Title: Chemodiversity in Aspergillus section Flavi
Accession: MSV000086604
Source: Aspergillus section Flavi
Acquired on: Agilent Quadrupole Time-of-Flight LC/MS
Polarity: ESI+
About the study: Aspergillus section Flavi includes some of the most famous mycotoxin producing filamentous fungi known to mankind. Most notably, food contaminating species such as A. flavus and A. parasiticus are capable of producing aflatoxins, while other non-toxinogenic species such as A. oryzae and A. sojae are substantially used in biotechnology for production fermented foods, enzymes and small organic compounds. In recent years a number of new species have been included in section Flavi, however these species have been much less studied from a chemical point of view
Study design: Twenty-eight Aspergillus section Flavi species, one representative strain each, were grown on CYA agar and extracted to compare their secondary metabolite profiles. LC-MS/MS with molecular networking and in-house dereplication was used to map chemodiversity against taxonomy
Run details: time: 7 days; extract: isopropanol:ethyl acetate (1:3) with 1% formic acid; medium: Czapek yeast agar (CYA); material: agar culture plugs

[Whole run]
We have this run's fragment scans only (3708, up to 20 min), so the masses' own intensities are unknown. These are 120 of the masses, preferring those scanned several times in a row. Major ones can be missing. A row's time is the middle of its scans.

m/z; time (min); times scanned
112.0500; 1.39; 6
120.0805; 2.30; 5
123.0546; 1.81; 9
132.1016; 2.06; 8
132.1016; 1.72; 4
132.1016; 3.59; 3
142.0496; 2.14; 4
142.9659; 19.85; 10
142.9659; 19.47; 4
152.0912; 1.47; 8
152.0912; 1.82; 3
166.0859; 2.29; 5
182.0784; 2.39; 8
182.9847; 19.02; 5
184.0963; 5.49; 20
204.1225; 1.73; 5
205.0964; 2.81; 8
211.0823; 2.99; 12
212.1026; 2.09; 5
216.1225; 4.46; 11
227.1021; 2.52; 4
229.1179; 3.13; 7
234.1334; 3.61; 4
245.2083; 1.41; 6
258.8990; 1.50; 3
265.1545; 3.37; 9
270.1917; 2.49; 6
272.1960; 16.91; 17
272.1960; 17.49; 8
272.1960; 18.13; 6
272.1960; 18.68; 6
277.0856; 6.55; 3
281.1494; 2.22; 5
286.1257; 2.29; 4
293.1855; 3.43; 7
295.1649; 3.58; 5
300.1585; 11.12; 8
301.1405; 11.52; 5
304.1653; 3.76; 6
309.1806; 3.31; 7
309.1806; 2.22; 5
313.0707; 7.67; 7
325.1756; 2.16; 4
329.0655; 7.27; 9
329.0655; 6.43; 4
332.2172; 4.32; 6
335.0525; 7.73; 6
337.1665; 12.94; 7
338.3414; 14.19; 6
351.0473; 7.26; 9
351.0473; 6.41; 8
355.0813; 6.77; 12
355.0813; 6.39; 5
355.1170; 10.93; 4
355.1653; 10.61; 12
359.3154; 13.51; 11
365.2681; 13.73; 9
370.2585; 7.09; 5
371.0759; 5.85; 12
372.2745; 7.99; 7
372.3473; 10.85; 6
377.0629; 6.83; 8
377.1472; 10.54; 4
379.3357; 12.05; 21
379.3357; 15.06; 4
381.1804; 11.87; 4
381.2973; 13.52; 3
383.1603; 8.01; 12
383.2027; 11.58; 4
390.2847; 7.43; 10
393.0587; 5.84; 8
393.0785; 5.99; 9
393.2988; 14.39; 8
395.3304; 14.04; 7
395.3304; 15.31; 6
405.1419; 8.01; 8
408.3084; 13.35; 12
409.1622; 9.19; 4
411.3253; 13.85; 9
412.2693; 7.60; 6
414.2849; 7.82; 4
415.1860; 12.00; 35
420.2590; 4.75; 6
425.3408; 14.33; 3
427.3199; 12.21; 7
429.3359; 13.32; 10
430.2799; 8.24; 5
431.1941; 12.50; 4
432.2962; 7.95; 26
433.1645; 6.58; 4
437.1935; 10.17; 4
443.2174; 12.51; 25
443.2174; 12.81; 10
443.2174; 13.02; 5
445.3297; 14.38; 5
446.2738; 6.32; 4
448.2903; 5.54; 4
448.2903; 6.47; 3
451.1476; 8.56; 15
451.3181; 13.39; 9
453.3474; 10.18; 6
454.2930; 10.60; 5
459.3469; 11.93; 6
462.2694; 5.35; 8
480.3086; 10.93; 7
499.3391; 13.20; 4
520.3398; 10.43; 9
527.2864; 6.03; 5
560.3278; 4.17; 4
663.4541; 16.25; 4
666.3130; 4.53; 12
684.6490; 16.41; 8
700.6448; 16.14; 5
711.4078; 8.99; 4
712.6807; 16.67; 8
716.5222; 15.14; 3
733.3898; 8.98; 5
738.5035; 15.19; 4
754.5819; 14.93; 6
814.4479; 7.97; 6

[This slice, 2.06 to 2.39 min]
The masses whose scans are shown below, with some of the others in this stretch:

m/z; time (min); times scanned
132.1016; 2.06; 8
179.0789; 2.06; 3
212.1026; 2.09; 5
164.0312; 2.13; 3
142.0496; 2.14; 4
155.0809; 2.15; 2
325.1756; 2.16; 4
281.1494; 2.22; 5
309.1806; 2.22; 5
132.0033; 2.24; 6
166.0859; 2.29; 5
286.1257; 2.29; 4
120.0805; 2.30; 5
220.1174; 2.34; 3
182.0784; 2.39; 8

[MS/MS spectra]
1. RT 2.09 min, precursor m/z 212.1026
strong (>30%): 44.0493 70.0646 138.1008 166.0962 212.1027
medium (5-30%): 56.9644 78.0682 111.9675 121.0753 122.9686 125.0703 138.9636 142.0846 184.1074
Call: Ion C9H14N3O3+, likely [M+H]+ of C9H13N3O3; structure open. (p = 0.90). Class: Carboxylic acids and derivatives.
Annotated peaks:
44.0493 C2H6N+
70.0646 C4H8N+
121.0753 C7H9N2+ (loss of C2H5NO3)
125.0703 C6H9N2O+ (loss of C3H5NO2)
166.0962 C8H12N3O+ (loss of CH2O2)
184.1074 C8H14N3O2+ (loss of CO)
212.1027 precursor

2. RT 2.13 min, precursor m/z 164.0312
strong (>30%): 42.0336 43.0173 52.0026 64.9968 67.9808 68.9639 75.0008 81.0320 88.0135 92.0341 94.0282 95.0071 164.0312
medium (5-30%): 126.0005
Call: Composition C6H7NNaO3+; not identified further. Another ion of the same compound would help confirm this.

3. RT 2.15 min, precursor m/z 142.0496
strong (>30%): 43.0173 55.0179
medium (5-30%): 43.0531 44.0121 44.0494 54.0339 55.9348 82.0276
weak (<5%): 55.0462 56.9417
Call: Ion C6H8NO3+, likely [M+H]+ of C6H7NO3; structure open. (p = 0.82).
Annotated peaks:
43.0173 C2H3O+ (loss of C4H5NO2)
43.0531 C3H7+ (loss of C3HNO3)
44.0121 CH2NO+ (loss of C5H6O2)
44.0494 C2H6N+ (loss of C4H2O3)
54.0339 C3H4N+ (loss of C3H4O3)
55.0179 C3H3O+ (loss of C3H5NO2)
82.0276 C4H4NO+ (loss of C2H4O2)

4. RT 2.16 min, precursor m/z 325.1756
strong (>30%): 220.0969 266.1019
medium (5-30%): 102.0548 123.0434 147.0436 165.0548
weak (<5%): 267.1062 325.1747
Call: Ion C16H25N2O5+, likely [M]+ of C16H25N2O5; structure open. (p = 0.97). Class: Carboxylic acids and derivatives.
Chance of each structure for C16H25N2O5 [M]+:
C[N+](C)(C)CC(O)CC(=O)NC(Cc1ccc(O)cc1)C(=O)O (in silico): 22%
none of these: 78%
Annotated peaks:
102.0548 C4H8NO2+
123.0434 C7H7O2+
147.0436 C9H7O2+
165.0548 C9H9O3+
220.0969 C12H14NO3+
266.1019 C13H16NO5+ (loss of C3H9N)
325.1747 precursor

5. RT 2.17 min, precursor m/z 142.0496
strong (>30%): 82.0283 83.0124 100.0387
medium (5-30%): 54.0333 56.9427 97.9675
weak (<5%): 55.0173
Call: Ion C6H8NO3+, likely [M+H]+ of C6H7NO3; structure open. (p = 0.71).
Chance of each structure for C6H7NO3 [M+H]+:
1-acetyl-2-hydroxy-2H-pyrrol-5-one, CC(=O)N1C(=O)C=CC1O: 6%
2-Furanone, CC(=O)NC1C=CC(=O)O1: 4%
none of these: 90%
Annotated peaks:
54.0333 C3H4N+ (loss of C3H4O3)
82.0283 C4H4NO+ (loss of C2H4O2)
83.0124 C4H3O2+ (loss of C2H5NO)
100.0387 C4H6NO2+ (loss of C2H2O)

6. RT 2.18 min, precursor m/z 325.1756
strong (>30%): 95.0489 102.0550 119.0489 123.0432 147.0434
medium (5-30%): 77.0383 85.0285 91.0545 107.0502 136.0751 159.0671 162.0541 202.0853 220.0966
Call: Composition C16H25N2O5+; not identified further. (p = 0.91).
Chance of each structure for C16H25N2O5 [M]+:
C[N+](C)(C)CC(O)CC(=O)NC(Cc1ccc(O)cc1)C(=O)O (in silico): 22%
none of these: 78%
Annotated peaks:
77.0383 C6H5+
85.0285 C4H5O2+
91.0545 C7H7+
95.0489 C6H7O+
102.0550 C4H8NO2+
119.0489 C8H7O+
123.0432 C7H7O2+
136.0751 C8H10NO+
147.0434 C9H7O2+
159.0671 C10H9NO+•
162.0541 C9H8NO2+
220.0966 C12H14NO3+

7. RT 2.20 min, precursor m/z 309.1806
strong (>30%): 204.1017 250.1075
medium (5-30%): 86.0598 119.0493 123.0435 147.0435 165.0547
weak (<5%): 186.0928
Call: Ion C16H25N2O4+, likely [M]+ of C16H25N2O4; structure open. (p = 0.95). Class: Carboxylic acids and derivatives.
Chance of each structure for C16H25N2O4 [M]+:
C[N+](C)(C)CCCC(=O)NC(Cc1ccc(O)cc1)C(=O)O (in silico): 23%
none of these: 77%
Annotated peaks:
86.0598 C4H8NO+
119.0493 C8H7O+
123.0435 C7H7O2+
147.0435 C9H7O2+
165.0547 C9H9O3+
204.1017 C12H14NO2+
250.1075 C13H16NO4+ (loss of C3H9N)

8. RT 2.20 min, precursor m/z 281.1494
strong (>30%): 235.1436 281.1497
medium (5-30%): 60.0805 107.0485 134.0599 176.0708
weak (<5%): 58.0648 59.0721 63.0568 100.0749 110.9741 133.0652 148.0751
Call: Ion formula probably C14H21N2O4+. (p = 0.90). Class: Carboxylic acids and derivatives.
Chance of each structure for C14H20N2O4 [M+H]+:
CCC(C)C(N=Cc1c(CO)cnc(C)c1O)C(=O)O: 17%
Val-Tyr, CC(C)C(N)C(=O)NC(Cc1ccc(O)cc1)C(=O)O: 3%
none of these: 80%
Annotated peaks:
58.0648 C3H8N+
60.0805 C3H10N+
100.0749 C5H10NO+
107.0485 C7H7O+
133.0652 C9H9O+
134.0599 C8H8NO+
176.0708 C10H10NO2+
235.1436 C13H19N2O2+ (loss of CH2O2)
281.1497 precursor

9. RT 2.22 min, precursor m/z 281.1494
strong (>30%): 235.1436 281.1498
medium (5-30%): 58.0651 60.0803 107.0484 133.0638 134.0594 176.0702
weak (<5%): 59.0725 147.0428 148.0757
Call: Ion formula probably C14H21N2O4+. (p = 0.90). Class: Carboxylic acids and derivatives.
Chance of each structure for C14H20N2O4 [M+H]+:
CCC(C)C(N=Cc1c(CO)cnc(C)c1O)C(=O)O: 17%
Val-Tyr, CC(C)C(N)C(=O)NC(Cc1ccc(O)cc1)C(=O)O: 3%
none of these: 80%
Annotated peaks:
58.0651 C3H8N+
60.0803 C3H10N+
107.0484 C7H7O+
133.0638 C9H9O+
134.0594 C8H8NO+
148.0757 C9H10NO+
176.0702 C10H10NO2+
235.1436 C13H19N2O2+ (loss of CH2O2)
281.1498 precursor

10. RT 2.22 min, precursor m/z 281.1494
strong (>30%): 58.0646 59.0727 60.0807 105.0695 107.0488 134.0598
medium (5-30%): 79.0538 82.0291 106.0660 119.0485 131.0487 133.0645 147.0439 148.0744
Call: Ion formula probably C14H21N2O4+. (p = 0.78).
Chance of each structure for C14H21N2O4 [M]+:
C[N+](C)(C)CC(=O)NC(Cc1ccc(O)cc1)C(=O)O: 12%
none of these: 88%
Annotated peaks:
58.0646 C3H8N+
60.0807 C3H10N+
79.0538 C6H7+
82.0291 C4H4NO+
105.0695 C8H9+
107.0488 C7H7O+
119.0485 C8H7O+
131.0487 C9H7O+
133.0645 C9H9O+
134.0598 C8H8NO+
147.0439 C9H7O2+
148.0744 C9H10NO+

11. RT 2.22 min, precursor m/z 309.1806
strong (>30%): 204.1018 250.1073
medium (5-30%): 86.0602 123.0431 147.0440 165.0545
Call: Ion C16H25N2O4+, likely [M]+ of C16H25N2O4; structure open. (p = 0.95). Class: Carboxylic acids and derivatives.
Chance of each structure for C16H25N2O4 [M]+:
C[N+](C)(C)CCCC(=O)NC(Cc1ccc(O)cc1)C(=O)O (in silico): 23%
none of these: 77%
Annotated peaks:
86.0602 C4H8NO+
123.0431 C7H7O2+
147.0440 C9H7O2+
165.0545 C9H9O3+
204.1018 C12H14NO2+
250.1073 C13H16NO4+ (loss of C3H9N)

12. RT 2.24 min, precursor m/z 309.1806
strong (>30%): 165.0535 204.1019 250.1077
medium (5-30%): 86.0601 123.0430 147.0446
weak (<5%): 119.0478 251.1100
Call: Ion C16H25N2O4+, likely [M]+ of C16H25N2O4; structure open. (p = 0.95).
Chance of each structure for C16H25N2O4 [M]+:
C[N+](C)(C)CCCC(=O)NC(Cc1ccc(O)cc1)C(=O)O (in silico): 23%
none of these: 77%
Annotated peaks:
86.0601 C4H8NO+
123.0430 C7H7O2+
147.0446 C9H7O2+
165.0535 C9H9O3+
204.1019 C12H14NO2+
250.1077 C13H16NO4+ (loss of C3H9N)

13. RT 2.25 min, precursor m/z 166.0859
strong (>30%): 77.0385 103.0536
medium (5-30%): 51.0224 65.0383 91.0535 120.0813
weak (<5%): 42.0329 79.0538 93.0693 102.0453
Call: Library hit: Phenylalanine; C9H11NO2; [M+H]+; c1ccccc1CC(N)C(=O)O.
Annotated peaks:
42.0329 C2H4N+
51.0224 C4H3+
65.0383 C5H5+
77.0385 C6H5+ phenyl
79.0538 C6H7+ (loss of C3H5NO2)
91.0535 C7H7+ benzyl/tropylium
93.0693 C7H9+ (loss of C2H3NO2)
103.0536 C8H7+ (loss of CH5NO2)
120.0813 C8H10N+ phenylalanine immonium

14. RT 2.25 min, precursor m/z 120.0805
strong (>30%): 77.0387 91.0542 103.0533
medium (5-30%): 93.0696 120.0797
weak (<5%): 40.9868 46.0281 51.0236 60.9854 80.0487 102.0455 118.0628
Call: Composition C8H10N+; not identified further. (p = 1.00).
Annotated peaks:
51.0236 C4H3+ (loss of C4H7N)
77.0387 C6H5+ (loss of C2H5N)
80.0487 C5H6N+ (loss of C3H4)
91.0542 C7H7+ (loss of CH3N)
93.0696 C7H9+ (loss of HCN)
103.0533 C8H7+ (loss of NH3)
120.0797 precursor

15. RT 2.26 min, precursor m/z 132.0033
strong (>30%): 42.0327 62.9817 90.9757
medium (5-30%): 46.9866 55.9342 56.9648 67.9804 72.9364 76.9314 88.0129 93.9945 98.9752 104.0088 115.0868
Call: Likely inorganic or metal-containing ion. (p = 0.80)

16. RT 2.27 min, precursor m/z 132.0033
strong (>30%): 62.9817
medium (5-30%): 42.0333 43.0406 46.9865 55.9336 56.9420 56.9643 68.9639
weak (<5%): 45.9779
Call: Likely inorganic or metal-containing ion. (p = 0.80)

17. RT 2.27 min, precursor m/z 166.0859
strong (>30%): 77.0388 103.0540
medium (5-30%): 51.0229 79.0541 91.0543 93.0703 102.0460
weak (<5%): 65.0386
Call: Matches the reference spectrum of Phenylalanine. Formula C9H11NO2, ion [M+H]+, structure NC(Cc1ccccc1)C(=O)O. Regioisomers cannot be ruled out by MS2.
Annotated peaks:
51.0229 C4H3+
65.0386 C5H5+
77.0388 C6H5+ phenyl
79.0541 C6H7+ (loss of C3H5NO2)
91.0543 C7H7+ benzyl/tropylium
93.0703 C7H9+ (loss of C2H3NO2)
103.0540 C8H7+ (loss of CH5NO2)

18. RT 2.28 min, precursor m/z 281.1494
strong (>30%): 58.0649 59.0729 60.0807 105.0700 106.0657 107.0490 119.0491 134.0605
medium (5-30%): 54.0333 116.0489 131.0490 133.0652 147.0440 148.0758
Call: Ion formula probably C14H21N2O4+. (p = 0.78).
Chance of each structure for C14H21N2O4 [M]+:
C[N+](C)(C)CC(=O)NC(Cc1ccc(O)cc1)C(=O)O: 12%
none of these: 88%
Annotated peaks:
54.0333 C3H4N+
58.0649 C3H8N+
60.0807 C3H10N+
105.0700 C8H9+
106.0657 C7H8N+
107.0490 C7H7O+
116.0489 C8H6N+
119.0491 C8H7O+
131.0490 C9H7O+
133.0652 C9H9O+
134.0605 C8H8NO+
147.0440 C9H7O2+
148.0758 C9H10NO+

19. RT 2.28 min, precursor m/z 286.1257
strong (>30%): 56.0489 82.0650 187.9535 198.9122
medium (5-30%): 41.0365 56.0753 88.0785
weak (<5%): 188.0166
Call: Composition C11H21NNaO6+; not identified further. Another ion of the same compound would help confirm this. Much of the strong signal is not assigned to this ion.

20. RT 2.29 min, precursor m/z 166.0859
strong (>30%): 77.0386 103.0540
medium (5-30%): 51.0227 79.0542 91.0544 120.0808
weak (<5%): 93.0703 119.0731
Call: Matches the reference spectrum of Phenylalanine. Formula C9H11NO2, ion [M+H]+, structure NC(Cc1ccccc1)C(=O)O. No standard was run, so an isomer is possible.
Annotated peaks:
51.0227 C4H3+
77.0386 C6H5+ phenyl
79.0542 C6H7+ (loss of C3H5NO2)
91.0544 C7H7+ benzyl/tropylium
93.0703 C7H9+ (loss of C2H3NO2)
103.0540 C8H7+ (loss of CH5NO2)
120.0808 C8H10N+ phenylalanine immonium

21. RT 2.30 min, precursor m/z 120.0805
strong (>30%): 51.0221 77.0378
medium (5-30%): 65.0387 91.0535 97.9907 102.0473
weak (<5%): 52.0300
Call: Composition C8H10N+; not identified further. (p = 1.00). Class: Benzene and substituted derivatives.
Annotated peaks:
51.0221 C4H3+ (loss of C4H7N)
65.0387 C5H5+ (loss of C3H5N)
77.0378 C6H5+ (loss of C2H5N)
91.0535 C7H7+ (loss of CH3N)

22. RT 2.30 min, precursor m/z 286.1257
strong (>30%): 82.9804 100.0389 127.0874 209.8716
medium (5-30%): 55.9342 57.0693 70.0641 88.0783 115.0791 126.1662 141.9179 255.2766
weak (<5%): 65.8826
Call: Composition C11H21NNaO6+; not identified further. Another ion of the same compound would help confirm this. Much of the strong signal is not assigned to this ion.

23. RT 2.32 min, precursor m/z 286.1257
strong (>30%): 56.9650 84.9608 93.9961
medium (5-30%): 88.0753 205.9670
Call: Composition C11H21NNaO6+; not identified further. Another ion of the same compound would help confirm this. Much of the strong signal is not assigned to this ion.

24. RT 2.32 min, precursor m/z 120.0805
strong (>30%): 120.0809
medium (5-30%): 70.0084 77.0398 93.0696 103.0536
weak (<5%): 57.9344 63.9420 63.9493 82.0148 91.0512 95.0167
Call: Composition C8H10N+; not identified further. This scan alone may not settle the call. (p = 0.90).
Annotated peaks:
93.0696 C7H9+ (loss of HCN)
103.0536 C8H7+ (loss of NH3)
120.0809 precursor

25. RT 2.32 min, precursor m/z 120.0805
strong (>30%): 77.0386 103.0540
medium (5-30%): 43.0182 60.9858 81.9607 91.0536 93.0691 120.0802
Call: Composition C8H10N+; not identified further. (p = 1.00).
Annotated peaks:
77.0386 C6H5+ (loss of C2H5N)
91.0536 C7H7+ (loss of CH3N)
93.0691 C7H9+ (loss of HCN)
103.0540 C8H7+ (loss of NH3)
120.0802 precursor

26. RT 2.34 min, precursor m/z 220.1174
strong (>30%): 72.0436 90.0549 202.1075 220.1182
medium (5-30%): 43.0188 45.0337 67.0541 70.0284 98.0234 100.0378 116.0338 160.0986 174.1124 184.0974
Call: [M+H]+ of C9H17NO5. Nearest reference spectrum pantothenic acid, CC(C)(CO)C(O)C(=O)NCCC(=O)O; the fit is partial, so an isomer is as likely. (Organic oxygen compounds / Organooxygen compounds).
Annotated peaks:
67.0541 C5H7+
70.0284 C3H4NO+
72.0436 C3H6NO+
90.0549 C3H8NO2+
98.0234 C4H4NO2+
116.0338 C4H6NO3+
174.1124 C8H16NO3+ (loss of CH2O2)
184.0974 C9H14NO3+ (loss of 2 H2O)
202.1075 C9H16NO4+ (loss of H2O)
220.1182 precursor

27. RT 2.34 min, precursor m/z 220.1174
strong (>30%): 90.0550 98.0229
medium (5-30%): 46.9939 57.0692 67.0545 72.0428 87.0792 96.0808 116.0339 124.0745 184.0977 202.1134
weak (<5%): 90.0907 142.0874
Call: [M+H]+ of C9H17NO5. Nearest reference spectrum pantothenic acid, O=C(NCCC(=O)O)C(O)C(C)(C)CO; the fit is partial, so an isomer is as likely.
Annotated peaks:
57.0692 C4H9+
67.0545 C5H7+
87.0792 C5H11O+
90.0550 C3H8NO2+
96.0808 C6H10N+
98.0229 C4H4NO2+
116.0339 C4H6NO3+
124.0745 C7H10NO+

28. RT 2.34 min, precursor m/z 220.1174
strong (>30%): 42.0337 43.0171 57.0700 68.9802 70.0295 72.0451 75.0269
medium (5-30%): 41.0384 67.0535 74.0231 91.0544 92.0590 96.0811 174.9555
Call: Ion C9H18NO5+, likely [M+H]+ of C9H17NO5; structure open. (p = 0.87). Class: Carboxylic acids and derivatives.
Chance of each structure for C9H17NO5 [M+H]+:
pantothenic acid, CC(C)(CO)C(O)C(=O)NCCC(=O)O: 39%
none of these: 61%
Annotated peaks:
41.0384 C3H5+
42.0337 C2H4N+
43.0171 C2H3O+
57.0700 C4H9+
67.0535 C5H7+
70.0295 C3H4NO+
72.0451 C3H6NO+
74.0231 C2H4NO2+
91.0544 C7H7+
96.0811 C6H10N+

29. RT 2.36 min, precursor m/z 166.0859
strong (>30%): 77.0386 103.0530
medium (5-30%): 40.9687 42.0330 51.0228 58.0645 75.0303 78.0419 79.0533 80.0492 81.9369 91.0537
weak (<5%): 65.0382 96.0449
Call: C9H11NO2, seen as [M+H]+. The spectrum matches Phenylalanine, NC(Cc1ccccc1)C(=O)O (MSI level 2).
Annotated peaks:
42.0330 C2H4N+
51.0228 C4H3+
65.0382 C5H5+
77.0386 C6H5+ phenyl
79.0533 C6H7+ (loss of C3H5NO2)
91.0537 C7H7+ benzyl/tropylium
103.0530 C8H7+ (loss of CH5NO2)

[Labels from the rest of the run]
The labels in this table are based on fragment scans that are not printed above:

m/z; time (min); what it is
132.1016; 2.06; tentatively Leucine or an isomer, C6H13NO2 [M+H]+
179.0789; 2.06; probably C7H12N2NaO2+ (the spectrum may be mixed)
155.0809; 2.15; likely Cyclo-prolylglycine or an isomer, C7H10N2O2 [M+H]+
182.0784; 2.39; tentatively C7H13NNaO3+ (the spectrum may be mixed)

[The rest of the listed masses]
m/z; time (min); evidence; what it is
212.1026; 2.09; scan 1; probably C9H13N3O3 [M+H]+
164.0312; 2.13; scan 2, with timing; probably [M+Na]+ of the molecule that gives 142.0496 (C6H7NO3)
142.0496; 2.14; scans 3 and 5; probably C6H7NO3 [M+H]+
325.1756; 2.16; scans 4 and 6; probably C16H25N2O5 [M]+
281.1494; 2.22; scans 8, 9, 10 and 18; tentatively C14H21N2O4+
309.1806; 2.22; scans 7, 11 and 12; probably C16H25N2O4 [M]+
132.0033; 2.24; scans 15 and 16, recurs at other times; probably an inorganic or metal-containing ion (perhaps background, or a peak's tail)
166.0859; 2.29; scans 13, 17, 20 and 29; putatively Phenylalanine, C9H11NO2 [M+H]+
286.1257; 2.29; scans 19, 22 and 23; probably C11H21NNaO6+ (the spectrum may be mixed)
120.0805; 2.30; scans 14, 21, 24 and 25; C8H10N+
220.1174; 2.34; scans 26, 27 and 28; tentatively pantothenic acid or an isomer, C9H17NO5 [M+H]+

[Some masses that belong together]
- At 2.14 min, 2 masses probably come from one molecule, C6H7NO3: 142.0496 [M+H]+ and 164.0312 [M+Na]+.